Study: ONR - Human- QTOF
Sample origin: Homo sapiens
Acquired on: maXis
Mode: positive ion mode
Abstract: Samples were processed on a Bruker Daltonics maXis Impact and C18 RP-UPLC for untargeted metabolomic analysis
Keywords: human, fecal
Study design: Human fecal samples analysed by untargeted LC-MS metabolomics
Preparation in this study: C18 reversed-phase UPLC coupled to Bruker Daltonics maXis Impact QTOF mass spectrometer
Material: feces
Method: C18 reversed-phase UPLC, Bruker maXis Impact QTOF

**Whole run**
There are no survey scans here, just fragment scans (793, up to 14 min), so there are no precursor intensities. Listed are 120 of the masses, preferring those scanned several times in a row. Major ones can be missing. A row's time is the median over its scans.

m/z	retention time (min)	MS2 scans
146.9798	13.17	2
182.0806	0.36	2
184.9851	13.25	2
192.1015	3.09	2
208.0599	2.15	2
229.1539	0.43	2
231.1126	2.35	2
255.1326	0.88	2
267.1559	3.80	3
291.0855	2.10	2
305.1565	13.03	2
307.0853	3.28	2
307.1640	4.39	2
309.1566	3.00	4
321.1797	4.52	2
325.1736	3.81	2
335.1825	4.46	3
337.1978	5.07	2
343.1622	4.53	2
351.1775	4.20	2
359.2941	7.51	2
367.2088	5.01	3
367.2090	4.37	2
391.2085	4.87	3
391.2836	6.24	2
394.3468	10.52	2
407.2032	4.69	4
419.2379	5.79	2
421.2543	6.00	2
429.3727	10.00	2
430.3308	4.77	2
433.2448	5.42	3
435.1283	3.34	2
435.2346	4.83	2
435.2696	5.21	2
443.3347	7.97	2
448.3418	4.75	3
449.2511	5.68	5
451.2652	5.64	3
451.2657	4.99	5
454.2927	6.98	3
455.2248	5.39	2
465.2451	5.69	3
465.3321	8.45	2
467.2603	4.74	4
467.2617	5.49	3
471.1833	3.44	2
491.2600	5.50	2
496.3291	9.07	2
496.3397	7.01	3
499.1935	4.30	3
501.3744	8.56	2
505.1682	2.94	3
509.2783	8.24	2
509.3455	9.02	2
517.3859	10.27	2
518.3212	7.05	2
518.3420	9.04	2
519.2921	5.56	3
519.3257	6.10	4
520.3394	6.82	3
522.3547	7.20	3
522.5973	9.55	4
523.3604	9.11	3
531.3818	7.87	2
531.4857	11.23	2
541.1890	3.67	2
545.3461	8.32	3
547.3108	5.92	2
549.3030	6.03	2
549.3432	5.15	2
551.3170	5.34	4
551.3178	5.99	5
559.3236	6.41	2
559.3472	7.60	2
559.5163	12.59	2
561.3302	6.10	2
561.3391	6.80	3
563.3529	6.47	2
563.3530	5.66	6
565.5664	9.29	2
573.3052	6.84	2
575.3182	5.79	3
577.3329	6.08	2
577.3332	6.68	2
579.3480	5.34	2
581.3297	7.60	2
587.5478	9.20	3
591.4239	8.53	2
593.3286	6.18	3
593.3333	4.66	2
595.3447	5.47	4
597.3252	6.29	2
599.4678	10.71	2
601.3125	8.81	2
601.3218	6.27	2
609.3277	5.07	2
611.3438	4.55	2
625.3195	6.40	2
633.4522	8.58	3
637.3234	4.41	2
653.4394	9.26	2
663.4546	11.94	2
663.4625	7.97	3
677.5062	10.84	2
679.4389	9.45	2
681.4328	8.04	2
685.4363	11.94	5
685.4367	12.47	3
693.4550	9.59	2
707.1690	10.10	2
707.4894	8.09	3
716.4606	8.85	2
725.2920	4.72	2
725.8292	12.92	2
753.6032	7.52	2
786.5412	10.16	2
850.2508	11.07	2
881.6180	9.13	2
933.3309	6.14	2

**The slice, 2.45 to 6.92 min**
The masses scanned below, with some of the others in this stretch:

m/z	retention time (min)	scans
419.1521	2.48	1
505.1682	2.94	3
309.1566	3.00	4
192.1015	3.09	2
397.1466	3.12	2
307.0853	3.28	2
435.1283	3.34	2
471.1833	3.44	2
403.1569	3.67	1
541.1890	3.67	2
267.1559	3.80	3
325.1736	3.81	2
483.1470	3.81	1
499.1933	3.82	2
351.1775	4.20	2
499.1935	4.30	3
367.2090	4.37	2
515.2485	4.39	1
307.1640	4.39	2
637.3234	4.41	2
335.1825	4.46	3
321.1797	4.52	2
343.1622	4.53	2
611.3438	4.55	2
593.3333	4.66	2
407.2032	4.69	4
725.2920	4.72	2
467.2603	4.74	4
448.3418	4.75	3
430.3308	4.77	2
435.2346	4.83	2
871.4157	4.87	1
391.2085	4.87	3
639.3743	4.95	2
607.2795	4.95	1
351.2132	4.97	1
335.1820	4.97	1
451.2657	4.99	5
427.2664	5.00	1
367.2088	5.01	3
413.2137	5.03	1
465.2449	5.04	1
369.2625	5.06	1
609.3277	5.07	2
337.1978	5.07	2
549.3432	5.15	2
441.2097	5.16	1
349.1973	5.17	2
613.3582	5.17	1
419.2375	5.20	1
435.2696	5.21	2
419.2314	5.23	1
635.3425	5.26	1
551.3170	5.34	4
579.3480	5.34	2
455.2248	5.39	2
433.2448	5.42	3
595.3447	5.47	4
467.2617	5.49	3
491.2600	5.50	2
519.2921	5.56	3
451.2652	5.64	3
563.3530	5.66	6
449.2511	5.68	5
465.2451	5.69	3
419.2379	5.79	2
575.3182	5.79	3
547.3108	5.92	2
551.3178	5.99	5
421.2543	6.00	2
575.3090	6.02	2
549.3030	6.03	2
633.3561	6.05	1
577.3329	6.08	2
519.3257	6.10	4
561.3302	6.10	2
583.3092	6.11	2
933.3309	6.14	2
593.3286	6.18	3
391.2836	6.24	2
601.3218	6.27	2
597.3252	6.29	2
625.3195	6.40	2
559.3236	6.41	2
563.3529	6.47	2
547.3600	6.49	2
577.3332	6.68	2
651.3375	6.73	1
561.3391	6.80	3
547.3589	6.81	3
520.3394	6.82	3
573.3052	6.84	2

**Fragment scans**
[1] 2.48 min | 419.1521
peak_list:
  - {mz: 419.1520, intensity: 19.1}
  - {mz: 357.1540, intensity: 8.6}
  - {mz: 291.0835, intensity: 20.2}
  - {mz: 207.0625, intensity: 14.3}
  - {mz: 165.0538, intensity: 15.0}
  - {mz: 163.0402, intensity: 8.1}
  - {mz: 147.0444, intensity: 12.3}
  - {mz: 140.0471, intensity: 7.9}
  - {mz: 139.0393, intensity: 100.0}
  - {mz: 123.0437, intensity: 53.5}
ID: Low-mass fragments fit 139.0393 C7H7O3+, 123.0437 C7H7O2+.

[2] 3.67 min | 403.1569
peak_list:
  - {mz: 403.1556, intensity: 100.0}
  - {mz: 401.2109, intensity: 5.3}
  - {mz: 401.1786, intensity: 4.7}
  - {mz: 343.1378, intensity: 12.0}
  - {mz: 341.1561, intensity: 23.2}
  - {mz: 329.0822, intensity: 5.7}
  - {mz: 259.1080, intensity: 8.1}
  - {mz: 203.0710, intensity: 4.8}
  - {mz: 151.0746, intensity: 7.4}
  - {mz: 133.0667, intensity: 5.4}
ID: Tentative composition C16H28NaO10+.
Fragment ions:
- 151.0746 = C9H11O2+
- 329.0822 = C12H18NaO9+ (loss of C4H10O)
- 341.1561 = C15H26NaO7+ (loss of CH2O3)
- 343.1378 = C16H23O8+
- 403.1556 = C16H28NaO10+ (precursor)

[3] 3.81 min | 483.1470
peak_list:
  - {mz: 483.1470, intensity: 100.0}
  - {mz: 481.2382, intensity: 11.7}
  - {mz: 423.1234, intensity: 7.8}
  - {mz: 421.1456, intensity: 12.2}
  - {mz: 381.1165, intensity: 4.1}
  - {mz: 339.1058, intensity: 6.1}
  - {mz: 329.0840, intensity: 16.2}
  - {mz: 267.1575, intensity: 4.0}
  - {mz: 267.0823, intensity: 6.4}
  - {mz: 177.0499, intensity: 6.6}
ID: C20H28NaO12+; most likely C20H28O12 as [M+Na]+. No structure assigned. Class: Saccharolipids.
Fragment ions:
- 267.0823 = C11H16NaO6+
- 267.1575 = C15H23O4+
- 329.0840 = C12H18NaO9+
- 421.1456 = C19H26NaO9+ (loss of CH2O3)
- 423.1234 = C18H24NaO10+ (loss of C2H4O2)
- 483.1470 = C20H28NaO12+ (precursor)
Candidates for C20H28O12 [M+Na]+, with the chance of each:
- COc1ccc(OC2OC(COC(=O)CC(C)(O)CC(=O)O)C(O)C(O)C2O)cc1OC 18%
- other 82%

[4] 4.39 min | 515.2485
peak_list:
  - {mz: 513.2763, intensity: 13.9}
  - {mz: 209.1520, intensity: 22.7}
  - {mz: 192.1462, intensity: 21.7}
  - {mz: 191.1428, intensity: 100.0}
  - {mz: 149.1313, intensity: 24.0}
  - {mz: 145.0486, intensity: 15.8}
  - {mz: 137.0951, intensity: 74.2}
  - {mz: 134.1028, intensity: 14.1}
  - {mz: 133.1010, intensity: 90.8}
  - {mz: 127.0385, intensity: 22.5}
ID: C25H39O11+; most likely C25H38O11 as [M+H]+. No structure assigned.
Fragment ions:
- 127.0385 = C6H7O3+
- 133.1010 = C10H13+
- 137.0951 = C9H13O+
- 145.0486 = C6H9O4+
- 149.1313 = C11H17+
- 191.1428 = C13H19O+
- 209.1520 = C13H21O2+
Candidates for C25H38O11 [M+H]+, with the chance of each:
- CC1=CC(=O)CC(C)(C)C1C=CC(C)OC1OC(COC(=O)CC(C)(O)CC(=O)O)C(O)C(O)C1O (in silico) 9%
- CC1=CC(=O)CC(C)(C)C1C=CC(C)OC1OC(CO)C(O)C(OC(=O)CC(C)(O)CC(=O)O)C1O (in silico) 7%
- other 84%

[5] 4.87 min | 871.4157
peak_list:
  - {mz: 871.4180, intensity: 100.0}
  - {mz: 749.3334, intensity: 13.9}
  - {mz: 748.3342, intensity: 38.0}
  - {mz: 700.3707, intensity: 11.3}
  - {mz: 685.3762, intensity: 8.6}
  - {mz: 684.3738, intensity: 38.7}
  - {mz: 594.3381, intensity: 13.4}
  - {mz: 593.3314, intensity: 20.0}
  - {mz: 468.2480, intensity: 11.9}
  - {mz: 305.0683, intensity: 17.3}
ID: No confident match or formula.

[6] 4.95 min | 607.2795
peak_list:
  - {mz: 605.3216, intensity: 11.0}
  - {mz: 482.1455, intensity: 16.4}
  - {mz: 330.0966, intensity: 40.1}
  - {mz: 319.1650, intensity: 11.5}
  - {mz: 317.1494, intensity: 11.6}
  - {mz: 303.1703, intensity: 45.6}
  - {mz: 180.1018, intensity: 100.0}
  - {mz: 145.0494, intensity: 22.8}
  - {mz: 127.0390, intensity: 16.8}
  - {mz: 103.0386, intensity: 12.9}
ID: Low-mass fragments fit 127.0390 C6H7O3+, 103.0386 C4H7O3+.

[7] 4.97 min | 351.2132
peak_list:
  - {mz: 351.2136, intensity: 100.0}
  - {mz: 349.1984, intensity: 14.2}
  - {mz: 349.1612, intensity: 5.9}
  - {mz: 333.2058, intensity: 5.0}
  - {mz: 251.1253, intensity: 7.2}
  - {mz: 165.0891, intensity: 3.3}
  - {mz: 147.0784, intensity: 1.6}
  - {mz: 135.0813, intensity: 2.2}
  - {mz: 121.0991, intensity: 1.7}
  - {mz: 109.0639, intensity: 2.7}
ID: Tentative composition C18H32NaO5+.

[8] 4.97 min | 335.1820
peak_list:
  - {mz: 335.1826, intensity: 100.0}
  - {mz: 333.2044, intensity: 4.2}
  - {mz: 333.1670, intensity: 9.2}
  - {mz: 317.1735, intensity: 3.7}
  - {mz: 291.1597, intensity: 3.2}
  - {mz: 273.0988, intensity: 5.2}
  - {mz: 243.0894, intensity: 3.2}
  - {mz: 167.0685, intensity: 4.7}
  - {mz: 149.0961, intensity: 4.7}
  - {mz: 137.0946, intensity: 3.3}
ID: Tentative composition C17H28NaO5+. A better scan would help confirm this.

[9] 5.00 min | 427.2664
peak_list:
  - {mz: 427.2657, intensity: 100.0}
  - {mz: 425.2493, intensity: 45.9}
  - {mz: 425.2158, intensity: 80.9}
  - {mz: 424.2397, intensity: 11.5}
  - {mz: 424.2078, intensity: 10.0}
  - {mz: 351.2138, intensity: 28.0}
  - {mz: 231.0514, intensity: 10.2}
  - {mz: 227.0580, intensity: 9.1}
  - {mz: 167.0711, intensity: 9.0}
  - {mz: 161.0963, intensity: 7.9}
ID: Unassigned.

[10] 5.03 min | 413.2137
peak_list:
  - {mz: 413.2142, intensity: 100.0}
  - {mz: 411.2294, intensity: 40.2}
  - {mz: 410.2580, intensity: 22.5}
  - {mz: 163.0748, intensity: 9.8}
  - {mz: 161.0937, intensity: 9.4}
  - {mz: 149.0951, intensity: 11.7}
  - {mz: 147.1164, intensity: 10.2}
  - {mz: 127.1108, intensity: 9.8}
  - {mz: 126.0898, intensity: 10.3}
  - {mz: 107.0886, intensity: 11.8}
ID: Low-mass fragments fit 147.1164 C11H15+.

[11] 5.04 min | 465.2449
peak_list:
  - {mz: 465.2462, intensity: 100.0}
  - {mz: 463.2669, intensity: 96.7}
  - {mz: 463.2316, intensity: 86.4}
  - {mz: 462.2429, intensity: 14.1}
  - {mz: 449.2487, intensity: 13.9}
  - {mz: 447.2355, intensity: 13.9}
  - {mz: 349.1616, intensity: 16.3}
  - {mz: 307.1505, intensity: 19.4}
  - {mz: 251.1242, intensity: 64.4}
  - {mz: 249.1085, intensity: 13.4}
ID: Mass differences fit H2O to 447.2355.

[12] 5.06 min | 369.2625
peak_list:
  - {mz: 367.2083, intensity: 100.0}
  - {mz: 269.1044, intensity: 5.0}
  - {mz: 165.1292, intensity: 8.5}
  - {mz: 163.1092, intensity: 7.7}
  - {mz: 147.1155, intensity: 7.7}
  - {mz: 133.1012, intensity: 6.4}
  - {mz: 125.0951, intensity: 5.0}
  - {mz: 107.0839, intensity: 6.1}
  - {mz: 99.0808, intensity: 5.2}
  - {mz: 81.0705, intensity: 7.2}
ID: Tentative composition C21H37O5+. A better scan would help confirm this. Some main peaks are unassigned, so the spectrum may be mixed.

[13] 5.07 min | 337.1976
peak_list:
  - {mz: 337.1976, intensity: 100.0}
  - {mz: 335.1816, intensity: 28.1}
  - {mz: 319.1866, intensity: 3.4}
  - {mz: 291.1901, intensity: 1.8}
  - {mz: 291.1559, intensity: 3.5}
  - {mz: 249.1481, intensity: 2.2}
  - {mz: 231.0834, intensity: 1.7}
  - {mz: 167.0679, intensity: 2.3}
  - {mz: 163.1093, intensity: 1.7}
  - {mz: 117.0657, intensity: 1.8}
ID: C17H30NaO5+; most likely C17H30O5 as [M+Na]+. No structure assigned.

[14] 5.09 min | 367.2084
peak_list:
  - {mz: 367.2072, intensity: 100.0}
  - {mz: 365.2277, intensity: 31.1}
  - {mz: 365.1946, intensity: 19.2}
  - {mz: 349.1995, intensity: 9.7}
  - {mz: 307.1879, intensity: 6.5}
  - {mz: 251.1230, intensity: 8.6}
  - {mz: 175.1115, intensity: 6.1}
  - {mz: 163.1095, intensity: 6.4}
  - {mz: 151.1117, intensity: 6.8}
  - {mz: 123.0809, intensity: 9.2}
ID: Ion formula C18H32NaO6+; adduct and structure open. A better scan would help confirm this.
Fragment ions:
- 123.0809 = C8H11O+
- 151.1117 = C10H15O+
- 163.1095 = C9H16NaO+
- 175.1115 = C12H15O+
- 307.1879 = C16H28NaO4+ (loss of C2H4O2)
- 349.1995 = C18H30NaO5+ (loss of H2O)
- 367.2072 = C18H32NaO6+ (precursor)

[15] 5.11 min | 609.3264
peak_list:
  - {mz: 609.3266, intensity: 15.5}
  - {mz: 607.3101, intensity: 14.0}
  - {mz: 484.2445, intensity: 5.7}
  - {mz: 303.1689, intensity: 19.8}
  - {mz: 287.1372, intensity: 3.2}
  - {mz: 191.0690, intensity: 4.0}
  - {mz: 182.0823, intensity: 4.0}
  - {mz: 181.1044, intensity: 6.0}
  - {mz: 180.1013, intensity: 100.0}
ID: C33H45N4O7+; most likely C33H44N4O7 as [M+H]+. No structure assigned.
Fragment ions:
- 180.1013 = C10H14NO2+
- 191.0690 = C11H11O3+
- 303.1689 = C17H23N2O3+
- 609.3266 = C33H45N4O7+ (precursor)

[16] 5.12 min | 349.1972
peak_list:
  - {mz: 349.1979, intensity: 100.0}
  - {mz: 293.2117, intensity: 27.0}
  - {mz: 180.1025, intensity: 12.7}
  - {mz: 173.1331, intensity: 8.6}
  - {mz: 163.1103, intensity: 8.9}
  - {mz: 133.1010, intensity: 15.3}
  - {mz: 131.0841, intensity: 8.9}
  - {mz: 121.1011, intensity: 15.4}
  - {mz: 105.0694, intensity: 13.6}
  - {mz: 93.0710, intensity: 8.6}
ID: Low-mass fragments fit 133.1010 C10H13+, 121.1011 C9H13+, 105.0694 C8H9+.

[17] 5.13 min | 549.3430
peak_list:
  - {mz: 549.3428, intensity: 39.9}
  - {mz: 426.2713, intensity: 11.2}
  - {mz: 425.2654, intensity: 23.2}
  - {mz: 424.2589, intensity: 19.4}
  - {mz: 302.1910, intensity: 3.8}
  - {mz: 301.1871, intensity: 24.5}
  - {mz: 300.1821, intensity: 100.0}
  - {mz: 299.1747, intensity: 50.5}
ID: C32H45N4O4+; most likely C32H44N4O4 as [M+H]+. No structure assigned. Class: Tetrapyrroles and derivatives. A better scan would help confirm this.
Fragment ions:
- 299.1747 = C18H23N2O2+
- 300.1821 = C18H24N2O2+•
- 424.2589 = C25H34N3O3+
- 549.3428 = C32H45N4O4+ (precursor)

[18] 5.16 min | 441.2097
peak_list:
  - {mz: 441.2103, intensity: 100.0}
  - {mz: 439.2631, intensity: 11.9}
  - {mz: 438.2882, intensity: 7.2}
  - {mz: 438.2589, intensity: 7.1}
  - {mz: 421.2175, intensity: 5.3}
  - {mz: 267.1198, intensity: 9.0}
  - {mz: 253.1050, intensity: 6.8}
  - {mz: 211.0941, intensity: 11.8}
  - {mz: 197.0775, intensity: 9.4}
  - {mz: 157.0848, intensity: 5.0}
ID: Ion formula C20H34NaO9+; adduct and structure open. A better scan would help confirm this.

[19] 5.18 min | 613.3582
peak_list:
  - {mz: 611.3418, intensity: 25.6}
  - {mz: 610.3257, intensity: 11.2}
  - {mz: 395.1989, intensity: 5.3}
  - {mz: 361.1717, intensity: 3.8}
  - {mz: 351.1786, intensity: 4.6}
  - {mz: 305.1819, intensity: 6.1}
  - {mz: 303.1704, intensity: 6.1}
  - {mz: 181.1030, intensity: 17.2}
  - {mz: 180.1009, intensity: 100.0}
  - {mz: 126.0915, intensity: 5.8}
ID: Tentative composition C33H49N4O7+.
Fragment ions:
- 126.0915 = C7H12NO+
- 180.1009 = C10H14NO2+
- 303.1704 = C17H23N2O3+
- 305.1819 = C12H25N4O5+
- 351.1786 = C19H27O6+

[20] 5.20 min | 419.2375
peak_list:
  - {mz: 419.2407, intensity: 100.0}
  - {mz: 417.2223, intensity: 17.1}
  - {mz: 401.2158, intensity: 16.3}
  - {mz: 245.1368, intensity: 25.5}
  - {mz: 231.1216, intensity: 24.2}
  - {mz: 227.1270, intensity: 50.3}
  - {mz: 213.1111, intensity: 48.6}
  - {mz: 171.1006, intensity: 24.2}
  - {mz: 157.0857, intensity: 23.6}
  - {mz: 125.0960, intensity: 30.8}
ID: Low-mass fragments fit 157.0857 C8H13O3+, 125.0960 C8H13O+. Candidate ion formulas, none certain: C19H35N2O8+ 0.26.

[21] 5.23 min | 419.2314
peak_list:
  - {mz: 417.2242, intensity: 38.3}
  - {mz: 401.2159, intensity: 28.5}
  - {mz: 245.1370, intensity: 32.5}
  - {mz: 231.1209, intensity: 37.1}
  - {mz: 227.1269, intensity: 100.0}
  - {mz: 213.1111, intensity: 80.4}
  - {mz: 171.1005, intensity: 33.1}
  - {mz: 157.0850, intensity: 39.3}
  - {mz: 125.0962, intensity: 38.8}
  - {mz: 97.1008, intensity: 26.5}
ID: Low-mass fragments fit 125.0962 C8H13O+, 97.1008 C7H13+. Candidate ion formulas, none certain: C18H35N4O5S+ 0.10.

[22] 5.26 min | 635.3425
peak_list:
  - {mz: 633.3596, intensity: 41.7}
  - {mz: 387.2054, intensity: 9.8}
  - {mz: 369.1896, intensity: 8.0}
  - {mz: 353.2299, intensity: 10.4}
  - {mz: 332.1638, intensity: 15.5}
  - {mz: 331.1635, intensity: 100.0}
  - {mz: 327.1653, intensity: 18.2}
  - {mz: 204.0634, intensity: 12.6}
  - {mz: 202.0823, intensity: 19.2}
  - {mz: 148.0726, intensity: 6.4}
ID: Tentative composition C33H48N4NaO7+. Another ion of the same compound would help confirm this.
Fragment ions:
- 148.0726 = C7H11NNaO+
- 327.1653 = C14H23N4O5+
- 332.1638 = C22H22NO2+
- 387.2054 = C25H27N2O2+

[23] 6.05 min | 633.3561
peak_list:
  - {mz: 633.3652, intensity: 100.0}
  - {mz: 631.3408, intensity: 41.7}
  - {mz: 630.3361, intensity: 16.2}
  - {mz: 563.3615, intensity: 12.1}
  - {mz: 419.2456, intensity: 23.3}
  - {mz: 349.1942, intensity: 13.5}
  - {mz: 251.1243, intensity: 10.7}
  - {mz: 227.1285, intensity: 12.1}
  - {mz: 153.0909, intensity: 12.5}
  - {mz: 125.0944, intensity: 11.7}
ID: Unassigned.

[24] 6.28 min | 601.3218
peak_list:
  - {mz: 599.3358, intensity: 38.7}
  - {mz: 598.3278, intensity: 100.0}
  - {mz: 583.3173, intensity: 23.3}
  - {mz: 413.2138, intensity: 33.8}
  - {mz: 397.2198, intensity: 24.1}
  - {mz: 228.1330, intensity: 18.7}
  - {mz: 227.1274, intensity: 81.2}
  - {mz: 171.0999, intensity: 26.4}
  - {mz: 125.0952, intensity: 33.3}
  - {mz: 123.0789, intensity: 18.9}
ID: Ion formula C30H49O12+; adduct and structure open. A better scan would help confirm this.

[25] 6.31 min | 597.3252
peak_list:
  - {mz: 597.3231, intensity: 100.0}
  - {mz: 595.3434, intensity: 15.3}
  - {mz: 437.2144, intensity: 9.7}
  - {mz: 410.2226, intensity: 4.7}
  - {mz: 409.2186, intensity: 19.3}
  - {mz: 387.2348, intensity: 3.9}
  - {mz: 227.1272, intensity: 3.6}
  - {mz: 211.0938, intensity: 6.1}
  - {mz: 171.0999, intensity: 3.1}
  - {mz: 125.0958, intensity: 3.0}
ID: Tentative composition C29H50NaO11+.
Fragment ions:
- 125.0958 = C8H13O+
- 211.0938 = C9H16NaO4+
- 227.1272 = C12H19O4+
- 409.2186 = C20H34NaO7+
- 437.2144 = C21H34NaO8+
- 597.3231 = C29H50NaO11+ (precursor)

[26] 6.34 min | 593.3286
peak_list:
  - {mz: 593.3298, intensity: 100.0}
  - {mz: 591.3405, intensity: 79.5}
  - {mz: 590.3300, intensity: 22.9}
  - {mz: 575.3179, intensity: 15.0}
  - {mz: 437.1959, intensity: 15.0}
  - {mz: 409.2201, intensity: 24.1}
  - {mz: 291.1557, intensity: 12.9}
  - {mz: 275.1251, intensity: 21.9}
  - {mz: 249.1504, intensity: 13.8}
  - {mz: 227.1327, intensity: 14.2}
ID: Mass differences fit H2O to 575.3179.

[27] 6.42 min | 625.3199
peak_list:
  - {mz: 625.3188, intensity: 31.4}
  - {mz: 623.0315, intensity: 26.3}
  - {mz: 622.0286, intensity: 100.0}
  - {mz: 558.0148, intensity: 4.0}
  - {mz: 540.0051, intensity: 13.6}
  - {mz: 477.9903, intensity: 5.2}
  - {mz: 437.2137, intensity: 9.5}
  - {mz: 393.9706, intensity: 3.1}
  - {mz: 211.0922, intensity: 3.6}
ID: Tentative composition C30H50NaO12+. A better scan would help confirm this. Some main peaks are unassigned, so the spectrum may be mixed.

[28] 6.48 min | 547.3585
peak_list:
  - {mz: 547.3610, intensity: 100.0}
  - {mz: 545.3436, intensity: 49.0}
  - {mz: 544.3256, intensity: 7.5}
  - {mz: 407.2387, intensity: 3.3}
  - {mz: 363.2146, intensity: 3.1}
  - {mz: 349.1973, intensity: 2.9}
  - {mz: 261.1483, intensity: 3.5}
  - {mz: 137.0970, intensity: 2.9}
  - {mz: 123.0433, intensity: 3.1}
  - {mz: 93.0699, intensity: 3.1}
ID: Tentative composition C30H52NaO7+.

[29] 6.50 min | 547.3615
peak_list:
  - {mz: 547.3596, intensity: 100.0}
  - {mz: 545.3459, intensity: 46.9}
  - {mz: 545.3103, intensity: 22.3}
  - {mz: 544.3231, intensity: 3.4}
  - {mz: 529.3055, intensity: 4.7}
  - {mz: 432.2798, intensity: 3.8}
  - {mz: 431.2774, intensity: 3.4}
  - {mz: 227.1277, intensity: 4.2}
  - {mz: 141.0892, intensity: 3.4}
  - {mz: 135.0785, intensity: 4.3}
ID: Tentative composition C30H52NaO7+. A better scan would help confirm this.

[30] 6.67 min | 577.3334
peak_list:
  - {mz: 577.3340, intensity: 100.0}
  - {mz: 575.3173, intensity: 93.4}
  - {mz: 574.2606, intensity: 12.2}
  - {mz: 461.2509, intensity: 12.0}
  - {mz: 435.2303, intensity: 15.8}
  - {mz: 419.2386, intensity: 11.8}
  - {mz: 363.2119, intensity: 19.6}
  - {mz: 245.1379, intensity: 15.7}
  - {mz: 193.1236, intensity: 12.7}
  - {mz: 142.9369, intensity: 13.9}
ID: Not annotated.

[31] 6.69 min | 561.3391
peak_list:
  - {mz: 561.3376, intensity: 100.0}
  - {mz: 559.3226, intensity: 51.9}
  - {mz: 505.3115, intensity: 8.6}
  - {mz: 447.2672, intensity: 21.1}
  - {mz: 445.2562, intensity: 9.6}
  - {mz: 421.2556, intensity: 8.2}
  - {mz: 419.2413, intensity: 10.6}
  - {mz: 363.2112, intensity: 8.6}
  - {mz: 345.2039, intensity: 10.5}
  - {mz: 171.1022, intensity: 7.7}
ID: Unknown.

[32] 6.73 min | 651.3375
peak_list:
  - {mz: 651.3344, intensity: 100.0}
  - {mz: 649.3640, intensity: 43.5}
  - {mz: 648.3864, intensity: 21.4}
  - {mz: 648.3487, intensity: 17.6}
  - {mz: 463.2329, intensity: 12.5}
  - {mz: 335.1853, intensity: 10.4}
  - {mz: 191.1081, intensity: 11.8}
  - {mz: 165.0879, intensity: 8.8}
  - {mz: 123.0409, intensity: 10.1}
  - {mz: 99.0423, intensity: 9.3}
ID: Unknown.

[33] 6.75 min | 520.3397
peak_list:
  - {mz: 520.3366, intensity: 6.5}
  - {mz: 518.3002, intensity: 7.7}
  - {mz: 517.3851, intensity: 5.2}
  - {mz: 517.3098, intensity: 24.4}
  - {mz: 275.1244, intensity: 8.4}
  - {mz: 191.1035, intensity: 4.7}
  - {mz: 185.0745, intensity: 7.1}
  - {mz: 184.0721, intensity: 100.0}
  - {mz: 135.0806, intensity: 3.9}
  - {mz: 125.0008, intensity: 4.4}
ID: C26H51NO7P+; most likely C26H50NO7P as [M+H]+. No structure assigned.
Fragment ions:
- 184.0721 = C5H15NO4P+
- 275.1244 = C9H24O7P+
- 520.3366 = C26H51NO7P+ (precursor)

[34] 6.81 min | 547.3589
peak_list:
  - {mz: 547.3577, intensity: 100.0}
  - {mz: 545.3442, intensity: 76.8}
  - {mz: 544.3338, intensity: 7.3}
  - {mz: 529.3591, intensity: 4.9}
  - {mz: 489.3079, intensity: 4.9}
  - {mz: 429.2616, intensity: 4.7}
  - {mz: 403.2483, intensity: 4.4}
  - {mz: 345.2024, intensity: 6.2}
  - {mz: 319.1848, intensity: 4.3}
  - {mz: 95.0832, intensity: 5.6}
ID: Tentative composition C30H52NaO7+.

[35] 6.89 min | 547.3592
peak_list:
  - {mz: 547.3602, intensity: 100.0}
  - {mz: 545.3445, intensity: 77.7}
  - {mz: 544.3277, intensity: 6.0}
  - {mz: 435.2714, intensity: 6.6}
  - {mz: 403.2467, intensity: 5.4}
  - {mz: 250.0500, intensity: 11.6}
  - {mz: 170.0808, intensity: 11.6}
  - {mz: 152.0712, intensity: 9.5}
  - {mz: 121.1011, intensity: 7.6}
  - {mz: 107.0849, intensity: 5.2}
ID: Tentative composition C30H52NaO7+. A better scan would help confirm this.

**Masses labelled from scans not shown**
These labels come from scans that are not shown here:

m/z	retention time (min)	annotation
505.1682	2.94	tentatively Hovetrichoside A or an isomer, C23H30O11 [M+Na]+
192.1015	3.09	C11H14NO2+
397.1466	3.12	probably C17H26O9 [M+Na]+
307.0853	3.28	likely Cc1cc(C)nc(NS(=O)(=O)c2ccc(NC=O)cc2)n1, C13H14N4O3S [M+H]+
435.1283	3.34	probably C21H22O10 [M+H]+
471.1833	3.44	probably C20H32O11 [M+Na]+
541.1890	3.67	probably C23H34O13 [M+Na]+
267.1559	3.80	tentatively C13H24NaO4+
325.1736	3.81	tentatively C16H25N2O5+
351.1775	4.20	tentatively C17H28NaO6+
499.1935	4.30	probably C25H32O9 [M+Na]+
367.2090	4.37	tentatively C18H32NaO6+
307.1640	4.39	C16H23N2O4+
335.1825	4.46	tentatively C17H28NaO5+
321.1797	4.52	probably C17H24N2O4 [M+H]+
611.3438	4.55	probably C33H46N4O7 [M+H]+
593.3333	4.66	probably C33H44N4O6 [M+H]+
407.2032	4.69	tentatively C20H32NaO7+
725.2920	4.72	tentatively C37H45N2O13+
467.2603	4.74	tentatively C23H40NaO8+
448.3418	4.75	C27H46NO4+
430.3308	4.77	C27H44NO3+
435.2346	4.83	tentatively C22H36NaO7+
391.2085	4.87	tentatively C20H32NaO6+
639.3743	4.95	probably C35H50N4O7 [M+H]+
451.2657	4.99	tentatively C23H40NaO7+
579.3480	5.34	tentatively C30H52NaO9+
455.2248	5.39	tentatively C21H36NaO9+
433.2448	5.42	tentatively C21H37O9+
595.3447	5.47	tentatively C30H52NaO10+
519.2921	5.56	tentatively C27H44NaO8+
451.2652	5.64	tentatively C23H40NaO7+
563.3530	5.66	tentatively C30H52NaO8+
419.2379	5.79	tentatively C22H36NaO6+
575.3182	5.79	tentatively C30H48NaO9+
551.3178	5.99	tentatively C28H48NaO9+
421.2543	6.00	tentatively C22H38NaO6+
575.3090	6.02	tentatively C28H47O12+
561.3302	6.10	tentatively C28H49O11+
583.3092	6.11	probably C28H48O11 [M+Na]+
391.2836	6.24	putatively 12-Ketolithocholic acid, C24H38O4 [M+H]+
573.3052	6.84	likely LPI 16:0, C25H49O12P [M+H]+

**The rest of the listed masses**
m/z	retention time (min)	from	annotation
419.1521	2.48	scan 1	unassigned
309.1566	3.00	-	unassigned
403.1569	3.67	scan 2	tentatively C16H28NaO10+
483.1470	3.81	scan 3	probably C20H28O12 [M+Na]+
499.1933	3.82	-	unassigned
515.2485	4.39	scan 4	probably C25H38O11 [M+H]+
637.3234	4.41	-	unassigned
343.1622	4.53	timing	probably [M+Na]+ of the molecule that gives 321.1797 (C17H24N2O4)
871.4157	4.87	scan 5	unassigned
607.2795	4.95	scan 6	unassigned
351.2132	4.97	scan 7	tentatively C18H32NaO5+
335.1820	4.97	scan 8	tentatively C17H28NaO5+
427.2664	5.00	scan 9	unassigned
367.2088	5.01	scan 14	probably C18H32NaO6+
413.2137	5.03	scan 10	unassigned
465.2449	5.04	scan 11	unassigned
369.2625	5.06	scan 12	tentatively C21H37O5+ (the spectrum may be mixed)
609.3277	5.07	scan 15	probably C33H44N4O7 [M+H]+
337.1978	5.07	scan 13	probably C17H30O5 [M+Na]+
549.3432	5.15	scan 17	probably C32H44N4O4 [M+H]+
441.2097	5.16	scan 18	probably C20H34NaO9+
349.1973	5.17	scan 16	unassigned
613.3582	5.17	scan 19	tentatively C33H49N4O7+
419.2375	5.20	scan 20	unassigned
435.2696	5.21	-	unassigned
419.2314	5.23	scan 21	unassigned
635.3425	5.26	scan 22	tentatively C33H48N4NaO7+
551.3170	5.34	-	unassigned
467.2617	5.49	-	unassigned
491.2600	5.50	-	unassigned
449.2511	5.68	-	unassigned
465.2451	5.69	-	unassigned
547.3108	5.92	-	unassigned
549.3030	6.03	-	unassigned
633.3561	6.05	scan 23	unassigned
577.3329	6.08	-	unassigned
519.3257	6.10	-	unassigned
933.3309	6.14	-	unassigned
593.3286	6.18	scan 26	unassigned
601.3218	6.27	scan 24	probably C30H49O12+
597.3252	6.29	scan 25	tentatively C29H50NaO11+
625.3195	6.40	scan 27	tentatively C30H50NaO12+ (the spectrum may be mixed)
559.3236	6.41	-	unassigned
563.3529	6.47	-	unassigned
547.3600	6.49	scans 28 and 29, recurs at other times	tentatively C30H52NaO7+ (perhaps background, or a peak's tail)
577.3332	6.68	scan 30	unassigned
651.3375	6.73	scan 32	unassigned
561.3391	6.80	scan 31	unassigned
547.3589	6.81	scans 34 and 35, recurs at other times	tentatively C30H52NaO7+ (perhaps background, or a peak's tail)
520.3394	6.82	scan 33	probably C26H50NO7P [M+H]+

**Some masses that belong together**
- At 4.52 min, 2 masses probably come from one molecule, C17H24N2O4: 321.1797 [M+H]+ and 343.1622 [M+Na]+.